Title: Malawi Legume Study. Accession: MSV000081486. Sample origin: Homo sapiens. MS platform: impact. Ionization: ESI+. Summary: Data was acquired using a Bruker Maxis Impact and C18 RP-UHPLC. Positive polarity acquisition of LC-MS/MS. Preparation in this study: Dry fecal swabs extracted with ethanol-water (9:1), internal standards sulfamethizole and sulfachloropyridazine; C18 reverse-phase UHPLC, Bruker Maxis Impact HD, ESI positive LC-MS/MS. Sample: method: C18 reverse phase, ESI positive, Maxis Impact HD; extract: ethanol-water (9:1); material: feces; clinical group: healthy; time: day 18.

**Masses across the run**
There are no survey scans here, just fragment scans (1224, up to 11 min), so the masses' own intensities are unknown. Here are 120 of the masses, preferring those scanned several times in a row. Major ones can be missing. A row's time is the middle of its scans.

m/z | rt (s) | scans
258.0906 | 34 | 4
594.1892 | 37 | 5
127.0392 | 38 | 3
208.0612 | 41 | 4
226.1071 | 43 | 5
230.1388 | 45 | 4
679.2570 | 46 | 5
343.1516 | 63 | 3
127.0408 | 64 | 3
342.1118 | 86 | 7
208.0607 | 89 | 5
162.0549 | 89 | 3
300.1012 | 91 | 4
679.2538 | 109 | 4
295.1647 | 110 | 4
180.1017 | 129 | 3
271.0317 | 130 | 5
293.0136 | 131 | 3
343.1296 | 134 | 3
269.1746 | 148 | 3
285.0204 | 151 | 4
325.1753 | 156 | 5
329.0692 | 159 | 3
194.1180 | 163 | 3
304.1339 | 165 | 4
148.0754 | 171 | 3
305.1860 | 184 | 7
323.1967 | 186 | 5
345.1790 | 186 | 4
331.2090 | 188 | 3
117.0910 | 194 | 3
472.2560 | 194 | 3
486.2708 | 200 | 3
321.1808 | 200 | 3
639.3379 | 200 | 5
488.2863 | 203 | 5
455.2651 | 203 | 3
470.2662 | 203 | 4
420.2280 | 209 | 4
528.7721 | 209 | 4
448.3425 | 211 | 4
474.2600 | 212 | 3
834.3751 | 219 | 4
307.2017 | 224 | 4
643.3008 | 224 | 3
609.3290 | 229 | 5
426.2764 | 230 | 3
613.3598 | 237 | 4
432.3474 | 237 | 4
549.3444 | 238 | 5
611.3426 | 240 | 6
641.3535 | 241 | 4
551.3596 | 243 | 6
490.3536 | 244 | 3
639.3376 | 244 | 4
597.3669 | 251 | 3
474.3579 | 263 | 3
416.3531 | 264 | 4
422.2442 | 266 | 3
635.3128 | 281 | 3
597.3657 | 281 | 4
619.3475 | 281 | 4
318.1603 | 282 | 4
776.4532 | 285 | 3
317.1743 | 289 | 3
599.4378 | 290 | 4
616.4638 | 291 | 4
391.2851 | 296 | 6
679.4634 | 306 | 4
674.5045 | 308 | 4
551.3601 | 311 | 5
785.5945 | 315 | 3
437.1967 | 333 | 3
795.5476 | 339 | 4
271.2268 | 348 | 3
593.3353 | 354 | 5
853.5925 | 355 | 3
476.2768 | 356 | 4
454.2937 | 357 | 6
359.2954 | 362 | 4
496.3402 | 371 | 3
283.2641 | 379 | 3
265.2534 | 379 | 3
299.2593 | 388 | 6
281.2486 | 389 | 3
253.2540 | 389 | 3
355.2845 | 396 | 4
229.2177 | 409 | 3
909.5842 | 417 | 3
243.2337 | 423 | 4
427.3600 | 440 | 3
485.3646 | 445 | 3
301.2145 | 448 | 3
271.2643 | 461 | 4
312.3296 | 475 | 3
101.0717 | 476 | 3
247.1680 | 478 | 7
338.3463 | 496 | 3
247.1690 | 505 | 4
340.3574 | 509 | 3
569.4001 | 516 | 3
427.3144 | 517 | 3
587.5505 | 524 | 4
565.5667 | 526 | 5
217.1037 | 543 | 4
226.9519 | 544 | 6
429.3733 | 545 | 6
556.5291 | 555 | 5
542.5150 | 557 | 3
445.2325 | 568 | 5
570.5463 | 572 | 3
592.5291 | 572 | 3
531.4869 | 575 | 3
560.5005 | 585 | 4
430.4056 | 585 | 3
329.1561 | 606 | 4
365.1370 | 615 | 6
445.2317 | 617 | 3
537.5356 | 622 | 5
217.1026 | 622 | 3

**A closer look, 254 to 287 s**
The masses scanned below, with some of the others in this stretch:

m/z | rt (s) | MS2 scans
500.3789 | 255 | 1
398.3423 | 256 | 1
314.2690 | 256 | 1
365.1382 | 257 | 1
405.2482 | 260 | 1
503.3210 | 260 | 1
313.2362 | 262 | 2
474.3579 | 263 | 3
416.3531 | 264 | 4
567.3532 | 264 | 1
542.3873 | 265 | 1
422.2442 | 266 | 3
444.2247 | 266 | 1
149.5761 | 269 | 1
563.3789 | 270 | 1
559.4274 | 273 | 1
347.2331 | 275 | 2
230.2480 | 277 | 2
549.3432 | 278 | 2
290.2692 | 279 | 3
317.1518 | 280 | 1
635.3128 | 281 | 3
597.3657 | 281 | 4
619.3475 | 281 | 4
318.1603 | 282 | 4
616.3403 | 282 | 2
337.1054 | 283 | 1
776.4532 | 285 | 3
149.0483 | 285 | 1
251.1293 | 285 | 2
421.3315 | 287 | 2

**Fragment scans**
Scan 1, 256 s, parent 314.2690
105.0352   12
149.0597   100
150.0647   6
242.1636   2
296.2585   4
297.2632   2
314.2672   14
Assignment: Tentative composition C18H36NO3+. A better scan would help confirm this.

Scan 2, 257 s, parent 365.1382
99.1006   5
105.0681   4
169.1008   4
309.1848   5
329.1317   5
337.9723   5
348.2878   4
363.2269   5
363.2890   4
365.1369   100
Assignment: Tentative composition C20H22NaO5+. Another ion of the same compound would help confirm this.

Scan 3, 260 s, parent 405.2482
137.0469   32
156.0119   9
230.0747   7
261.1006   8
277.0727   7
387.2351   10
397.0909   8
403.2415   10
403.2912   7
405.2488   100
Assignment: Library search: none. Formula: undetermined.

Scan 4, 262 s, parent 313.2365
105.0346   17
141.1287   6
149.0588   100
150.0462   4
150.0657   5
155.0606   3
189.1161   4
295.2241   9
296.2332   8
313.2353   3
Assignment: Likely formula C18H32O4 ([M+H]+, ion C18H33O4+). A better scan would help confirm this.
Annotated peaks:
313.2353 = C18H33O4+ (precursor)
149.0588 = C9H9O2+
141.1287 = C9H17O+
105.0346 = C7H5O+

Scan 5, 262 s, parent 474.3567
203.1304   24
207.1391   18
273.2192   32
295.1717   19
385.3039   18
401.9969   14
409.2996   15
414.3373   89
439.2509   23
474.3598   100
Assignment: Tentative composition C29H48NO4+.

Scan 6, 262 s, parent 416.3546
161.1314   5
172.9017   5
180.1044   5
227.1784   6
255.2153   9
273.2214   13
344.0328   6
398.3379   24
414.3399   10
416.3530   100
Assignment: Tentative composition C27H46NO2+.

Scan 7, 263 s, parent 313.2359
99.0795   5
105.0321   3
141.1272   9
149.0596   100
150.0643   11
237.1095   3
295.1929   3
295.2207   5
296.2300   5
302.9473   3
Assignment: Likely formula C18H32O4 ([M+H]+, ion C18H33O4+). A better scan would help confirm this.
Annotated peaks:
149.0596 = C9H9O2+
141.1272 = C9H17O+
99.0795 = C6H11O+

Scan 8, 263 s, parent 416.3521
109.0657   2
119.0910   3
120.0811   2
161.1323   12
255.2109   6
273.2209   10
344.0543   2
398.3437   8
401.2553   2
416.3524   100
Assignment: Tentatively Tomatidine, CC1CCC2(NC1)OC1CC3C4CCC5CC(O)CCC5(C)C4CCC3(C)C1C2C (C27H45NO2, [M+H]+).

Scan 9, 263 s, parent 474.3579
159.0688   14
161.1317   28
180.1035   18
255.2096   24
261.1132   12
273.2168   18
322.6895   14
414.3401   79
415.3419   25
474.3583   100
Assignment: Tentative composition C29H48NO4+.

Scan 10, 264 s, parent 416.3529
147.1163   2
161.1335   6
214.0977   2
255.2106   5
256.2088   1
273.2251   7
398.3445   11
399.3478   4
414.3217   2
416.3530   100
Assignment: Tentatively Tomatidine, CC1CCC2(NC1)OC1CC3C4CCC5CC(O)CCC5(C)C4CCC3(C)C1C2C (C27H45NO2, [M+H]+).
Ranked candidates for C27H45NO2 [M+H]+:
Tomatidine, CC1CCC2(NC1)OC1CC3C4CCC5CC(O)CCC5(C)C4CCC3(C)C1C2C (0.61)
CC1=C(CCC(C)CN)OC2CC3C4CCC5CC(O)CCC5(C)C4CCC3(C)C12 (0.04)
other (0.35)
Annotated peaks:
416.3530 = C27H46NO2+ (precursor)
398.3445 = C27H44NO+
255.2106 = C19H27+
161.1335 = C12H17+
147.1163 = C11H15+

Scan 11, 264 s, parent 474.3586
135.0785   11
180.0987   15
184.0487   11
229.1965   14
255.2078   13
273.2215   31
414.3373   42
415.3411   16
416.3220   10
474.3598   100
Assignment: The ion is C29H48NO4+.

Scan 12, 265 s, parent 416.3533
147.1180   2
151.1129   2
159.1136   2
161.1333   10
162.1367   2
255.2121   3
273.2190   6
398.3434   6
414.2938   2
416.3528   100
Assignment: Tentatively Tomatidine, CC1CCC2(NC1)OC1CC3C4CCC5CC(O)CCC5(C)C4CCC3(C)C1C2C or a related isomer (C27H45NO2, [M+H]+).
Ranked candidates for C27H45NO2 [M+H]+:
Tomatidine, CC1CCC2(NC1)OC1CC3C4CCC5CC(O)CCC5(C)C4CCC3(C)C1C2C (0.34)
Teinemine, CC1CCC(C(C)C2C(O)CC3C4CC=C5CC(O)CCC5(C)C4CCC32C)NC1 (0.05)
CC1=C(CCC(C)CN)OC2CC3C4CCC5CC(O)CCC5(C)C4CCC3(C)C12 (0.05)
other (0.56)
Annotated peaks:
416.3528 = C27H46NO2+ (precursor)
398.3434 = C27H44NO+
255.2121 = C19H27+
161.1333 = C12H17+
151.1129 = C10H15O+
147.1180 = C11H15+

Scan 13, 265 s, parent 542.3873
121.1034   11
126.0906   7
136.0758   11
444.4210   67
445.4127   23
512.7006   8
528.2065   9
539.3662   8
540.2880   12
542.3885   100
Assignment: The ion is C30H56NO5S+. A better scan would help confirm this.

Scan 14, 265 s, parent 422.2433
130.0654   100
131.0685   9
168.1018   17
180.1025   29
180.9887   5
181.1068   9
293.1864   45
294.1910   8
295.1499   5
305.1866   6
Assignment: Likely formula C25H31N3O3 ([M+H]+, ion C25H32N3O3+).
Annotated peaks:
305.1866 = C17H25N2O3+
295.1499 = C23H19+
293.1864 = C16H25N2O3+
180.1025 = C10H14NO2+
168.1018 = C9H14NO2+
130.0654 = C9H8N+

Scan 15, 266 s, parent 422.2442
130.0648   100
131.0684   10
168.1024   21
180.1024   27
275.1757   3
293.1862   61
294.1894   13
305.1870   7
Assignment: Likely formula C25H31N3O3 ([M+H]+, ion C25H32N3O3+).
Annotated peaks:
305.1870 = C17H25N2O3+
293.1862 = C16H25N2O3+
180.1024 = C10H14NO2+
168.1024 = C9H14NO2+
130.0648 = C9H8N+

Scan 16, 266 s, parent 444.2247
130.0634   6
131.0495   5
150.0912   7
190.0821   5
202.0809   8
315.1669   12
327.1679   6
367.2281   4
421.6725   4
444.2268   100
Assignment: Appears at about the same time as scan 14, and together they fit one molecule, C25H31N3O3, as [M+H]+ there and [M+Na]+ here. That would make the ion C25H31N3NaO3+.
Annotated peaks:
444.2268 = C25H31N3NaO3+ (precursor)
367.2281 = C24H31O3+
315.1669 = C16H24N2NaO3+
150.0912 = C9H12NO+
131.0495 = C9H7O+
130.0634 = C7H9NNa+

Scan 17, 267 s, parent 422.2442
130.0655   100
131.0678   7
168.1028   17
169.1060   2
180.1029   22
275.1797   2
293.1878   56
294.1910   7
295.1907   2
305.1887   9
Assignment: Likely formula C25H31N3O3 ([M+H]+, ion C25H32N3O3+).
Annotated peaks:
180.1029 = C10H14NO2+
168.1028 = C9H14NO2+
130.0655 = C9H8N+

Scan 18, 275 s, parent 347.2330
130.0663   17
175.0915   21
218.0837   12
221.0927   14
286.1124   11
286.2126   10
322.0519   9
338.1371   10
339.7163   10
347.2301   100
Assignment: Tentative composition C20H31N2O3+.

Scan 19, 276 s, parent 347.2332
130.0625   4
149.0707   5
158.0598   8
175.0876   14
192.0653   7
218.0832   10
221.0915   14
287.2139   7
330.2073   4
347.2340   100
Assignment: Likely formula C20H30N2O3 ([M+H]+, ion C20H31N2O3+).
Annotated peaks:
347.2340 = C20H31N2O3+ (precursor)
330.2073 = C20H28NO3+
287.2139 = C18H27N2O+
221.0915 = C11H13N2O3+
192.0653 = C10H10NO3+
175.0876 = C10H11N2O+
158.0598 = C10H8NO+
149.0707 = C8H9N2O+

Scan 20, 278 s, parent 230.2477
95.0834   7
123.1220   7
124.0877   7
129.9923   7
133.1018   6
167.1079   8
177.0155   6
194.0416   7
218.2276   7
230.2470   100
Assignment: Tentative composition C14H32NO+.

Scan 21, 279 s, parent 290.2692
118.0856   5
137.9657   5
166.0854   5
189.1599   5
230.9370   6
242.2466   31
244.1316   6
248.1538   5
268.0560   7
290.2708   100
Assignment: Tentative composition C16H36NO3+.

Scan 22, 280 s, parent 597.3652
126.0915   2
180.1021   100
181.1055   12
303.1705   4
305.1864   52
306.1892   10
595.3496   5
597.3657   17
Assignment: Likely Stercobilinogen, CCC1C(=O)NC(Cc2[nH]c(Cc3[nH]c(CC4NC(=O)C(C)C4CC)c(C)c3CCC(=O)O)c(CCC(=O)O)c2C)C1C (C33H48N4O6, [M+H]+). Likely class: Tetrapyrroles and derivatives.
Ranked candidates for C33H48N4O6 [M+H]+:
Stercobilinogen, CCC1C(=O)NC(Cc2[nH]c(Cc3[nH]c(CC4NC(=O)C(C)C4CC)c(C)c3CCC(=O)O)c(CCC(=O)O)c2C)C1C (0.72)
other (0.28)
Annotated peaks:
597.3657 = C33H49N4O6+ (precursor)
305.1864 = C17H25N2O3+
303.1705 = C17H23N2O3+
180.1021 = C10H14NO2+

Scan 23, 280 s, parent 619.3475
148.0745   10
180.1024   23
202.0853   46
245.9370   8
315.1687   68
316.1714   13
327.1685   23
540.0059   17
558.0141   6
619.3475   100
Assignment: Comes out with scan 22, and the two masses fit one molecule, C33H48N4O6, as [M+H]+ there and [M+Na]+ here. Tentatively Stercobilinogen, CCC1C(=O)NC(Cc2[nH]c(Cc3[nH]c(CC4NC(=O)C(C)C4CC)c(C)c3CCC(=O)O)c(CCC(=O)O)c2C)C1C (C33H48N4O6, [M+Na]+).
Ranked candidates for C33H48N4O6 [M+Na]+:
Stercobilinogen, CCC1C(=O)NC(Cc2[nH]c(Cc3[nH]c(CC4NC(=O)C(C)C4CC)c(C)c3CCC(=O)O)c(CCC(=O)O)c2C)C1C (0.69)
other (0.31)
Annotated peaks:
619.3475 = C33H48N4NaO6+ (precursor)
180.1024 = C10H14NO2+

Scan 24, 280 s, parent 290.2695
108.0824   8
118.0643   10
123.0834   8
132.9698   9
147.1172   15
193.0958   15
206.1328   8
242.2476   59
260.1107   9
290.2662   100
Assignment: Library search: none. Candidate ion formulas, none certain: C16H36NO3+, score 0.11.

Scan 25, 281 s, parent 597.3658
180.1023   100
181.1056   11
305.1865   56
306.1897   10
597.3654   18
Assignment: Likely Stercobilinogen, CCC1C(=O)NC(Cc2[nH]c(Cc3[nH]c(CC4NC(=O)C(C)C4CC)c(C)c3CCC(=O)O)c(CCC(=O)O)c2C)C1C (C33H48N4O6, [M+H]+).
Ranked candidates for C33H48N4O6 [M+H]+:
Stercobilinogen, CCC1C(=O)NC(Cc2[nH]c(Cc3[nH]c(CC4NC(=O)C(C)C4CC)c(C)c3CCC(=O)O)c(CCC(=O)O)c2C)C1C (0.72)
other (0.28)
Annotated peaks:
597.3654 = C33H49N4O6+ (precursor)
305.1865 = C17H25N2O3+
180.1023 = C10H14NO2+

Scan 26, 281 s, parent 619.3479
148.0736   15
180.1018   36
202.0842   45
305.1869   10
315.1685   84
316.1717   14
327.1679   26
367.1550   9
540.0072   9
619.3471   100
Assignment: Comes out with scan 22, and the two masses fit one molecule, C33H48N4O6, as [M+H]+ there and [M+Na]+ here. Tentatively Stercobilinogen, CCC1C(=O)NC(Cc2[nH]c(Cc3[nH]c(CC4NC(=O)C(C)C4CC)c(C)c3CCC(=O)O)c(CCC(=O)O)c2C)C1C (C33H48N4O6, [M+Na]+).
Ranked candidates for C33H48N4O6 [M+Na]+:
Stercobilinogen, CCC1C(=O)NC(Cc2[nH]c(Cc3[nH]c(CC4NC(=O)C(C)C4CC)c(C)c3CCC(=O)O)c(CCC(=O)O)c2C)C1C (0.69)
other (0.31)
Annotated peaks:
619.3471 = C33H48N4NaO6+ (precursor)
367.1550 = C22H23O5+
202.0842 = C10H13NNaO2+
180.1018 = C10H14NO2+
148.0736 = C7H11NNaO+

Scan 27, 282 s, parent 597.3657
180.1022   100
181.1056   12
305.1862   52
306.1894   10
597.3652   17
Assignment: Likely Stercobilinogen, CCC1C(=O)NC(Cc2[nH]c(Cc3[nH]c(CC4NC(=O)C(C)C4CC)c(C)c3CCC(=O)O)c(CCC(=O)O)c2C)C1C (C33H48N4O6, [M+H]+).
Ranked candidates for C33H48N4O6 [M+H]+:
Stercobilinogen, CCC1C(=O)NC(Cc2[nH]c(Cc3[nH]c(CC4NC(=O)C(C)C4CC)c(C)c3CCC(=O)O)c(CCC(=O)O)c2C)C1C (0.72)
other (0.28)
Annotated peaks:
597.3652 = C33H49N4O6+ (precursor)
305.1862 = C17H25N2O3+
180.1022 = C10H14NO2+

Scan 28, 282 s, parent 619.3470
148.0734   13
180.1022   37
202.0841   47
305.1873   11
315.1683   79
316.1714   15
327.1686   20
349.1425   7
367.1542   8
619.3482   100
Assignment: Elutes with scan 22, and the two masses fit one molecule, C33H48N4O6, as [M+H]+ there and [M+Na]+ here. Tentatively Stercobilinogen, CCC1C(=O)NC(Cc2[nH]c(Cc3[nH]c(CC4NC(=O)C(C)C4CC)c(C)c3CCC(=O)O)c(CCC(=O)O)c2C)C1C (C33H48N4O6, [M+Na]+).
Ranked candidates for C33H48N4O6 [M+Na]+:
Stercobilinogen, CCC1C(=O)NC(Cc2[nH]c(Cc3[nH]c(CC4NC(=O)C(C)C4CC)c(C)c3CCC(=O)O)c(CCC(=O)O)c2C)C1C (0.68)
other (0.32)
Annotated peaks:
619.3482 = C33H48N4NaO6+ (precursor)
202.0841 = C10H13NNaO2+
180.1022 = C10H14NO2+
148.0734 = C7H11NNaO+

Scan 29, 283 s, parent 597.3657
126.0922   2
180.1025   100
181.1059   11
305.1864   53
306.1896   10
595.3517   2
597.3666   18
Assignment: Likely Stercobilinogen, CCC1C(=O)NC(Cc2[nH]c(Cc3[nH]c(CC4NC(=O)C(C)C4CC)c(C)c3CCC(=O)O)c(CCC(=O)O)c2C)C1C (C33H48N4O6, [M+H]+). Likely class: Tetrapyrroles and derivatives.
Ranked candidates for C33H48N4O6 [M+H]+:
Stercobilinogen, CCC1C(=O)NC(Cc2[nH]c(Cc3[nH]c(CC4NC(=O)C(C)C4CC)c(C)c3CCC(=O)O)c(CCC(=O)O)c2C)C1C (0.72)
other (0.28)
Annotated peaks:
597.3666 = C33H49N4O6+ (precursor)
305.1864 = C17H25N2O3+
180.1025 = C10H14NO2+

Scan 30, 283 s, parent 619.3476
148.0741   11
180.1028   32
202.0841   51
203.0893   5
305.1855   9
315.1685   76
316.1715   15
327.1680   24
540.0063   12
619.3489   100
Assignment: Appears at about the same time as scan 22, and together they fit one molecule, C33H48N4O6, as [M+H]+ there and [M+Na]+ here. Tentatively Stercobilinogen, CCC1C(=O)NC(Cc2[nH]c(Cc3[nH]c(CC4NC(=O)C(C)C4CC)c(C)c3CCC(=O)O)c(CCC(=O)O)c2C)C1C (C33H48N4O6, [M+Na]+).
Ranked candidates for C33H48N4O6 [M+Na]+:
Stercobilinogen, CCC1C(=O)NC(Cc2[nH]c(Cc3[nH]c(CC4NC(=O)C(C)C4CC)c(C)c3CCC(=O)O)c(CCC(=O)O)c2C)C1C (0.69)
other (0.31)
Annotated peaks:
619.3489 = C33H48N4NaO6+ (precursor)
202.0841 = C10H13NNaO2+
180.1028 = C10H14NO2+
148.0741 = C7H11NNaO+

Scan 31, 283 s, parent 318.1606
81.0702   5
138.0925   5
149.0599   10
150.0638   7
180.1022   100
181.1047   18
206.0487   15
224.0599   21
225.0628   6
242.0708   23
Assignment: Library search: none. Formula: undetermined. Small ions: 138.0925 C8H12NO+, 81.0702 C6H9+.

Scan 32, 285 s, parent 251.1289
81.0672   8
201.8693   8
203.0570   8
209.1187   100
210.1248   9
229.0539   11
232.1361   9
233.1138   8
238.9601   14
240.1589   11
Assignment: Tentative composition C14H19O4+. A better scan would help confirm this.
Ranked candidates for C14H20O5 [M+H-H2O]+:
CCCCCc1oc(CCC(=O)O)c(C(=O)O)c1C (0.15)
other (0.85)
Annotated peaks:
209.1187 = C12H17O3+

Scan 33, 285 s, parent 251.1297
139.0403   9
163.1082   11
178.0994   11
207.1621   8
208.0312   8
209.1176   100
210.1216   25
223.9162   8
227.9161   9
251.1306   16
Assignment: Tentative composition C14H19O4+. A better scan would help confirm this.
Ranked candidates for C14H20O5 [M+H-H2O]+:
CCCCCc1oc(CCC(=O)O)c(C(=O)O)c1C (0.13)
other (0.87)
Annotated peaks:
251.1306 = C14H19O4+ (precursor)
209.1176 = C12H17O3+
139.0403 = C7H7O3+

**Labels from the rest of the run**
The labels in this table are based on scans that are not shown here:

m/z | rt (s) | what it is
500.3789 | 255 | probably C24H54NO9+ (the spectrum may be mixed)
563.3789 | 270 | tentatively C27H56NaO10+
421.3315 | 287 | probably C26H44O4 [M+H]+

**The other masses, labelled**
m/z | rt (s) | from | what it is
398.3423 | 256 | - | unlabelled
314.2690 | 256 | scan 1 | tentatively C18H36NO3+
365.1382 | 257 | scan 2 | tentatively C20H22NaO5+
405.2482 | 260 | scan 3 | unlabelled
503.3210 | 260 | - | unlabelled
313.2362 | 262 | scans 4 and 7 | probably C18H32O4 [M+H]+
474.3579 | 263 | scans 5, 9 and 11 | tentatively C29H48NO4+
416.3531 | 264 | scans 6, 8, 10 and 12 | tentatively Tomatidine, C27H45NO2 [M+H]+
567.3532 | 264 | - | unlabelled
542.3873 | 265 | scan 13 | probably C30H56NO5S+
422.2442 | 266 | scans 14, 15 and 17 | probably C25H31N3O3 [M+H]+
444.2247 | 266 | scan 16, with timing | probably [M+Na]+ of the molecule that gives 422.2442 (C25H31N3O3)
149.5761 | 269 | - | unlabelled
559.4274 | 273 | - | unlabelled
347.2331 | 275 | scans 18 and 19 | probably C20H30N2O3 [M+H]+
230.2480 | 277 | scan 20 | tentatively C14H32NO+
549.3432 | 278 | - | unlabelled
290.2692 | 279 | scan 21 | tentatively C16H36NO3+
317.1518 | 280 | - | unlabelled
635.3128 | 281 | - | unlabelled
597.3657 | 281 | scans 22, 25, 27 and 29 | likely Stercobilinogen, C33H48N4O6 [M+H]+
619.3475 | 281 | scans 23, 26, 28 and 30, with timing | probably [M+Na]+ of the molecule that gives 597.3657 (likely Stercobilinogen)
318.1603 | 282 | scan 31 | unlabelled
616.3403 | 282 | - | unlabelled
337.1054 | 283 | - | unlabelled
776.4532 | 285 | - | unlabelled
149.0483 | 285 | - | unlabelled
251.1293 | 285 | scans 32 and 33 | tentatively C14H19O4+

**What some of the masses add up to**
- At 266 s, 2 masses probably come from one molecule, C25H31N3O3: 422.2442 [M+H]+ and 444.2247 [M+Na]+.
- At 281 s, 2 masses probably come from one molecule, likely Stercobilinogen (C33H48N4O6): 597.3657 [M+H]+ and 619.3475 [M+Na]+.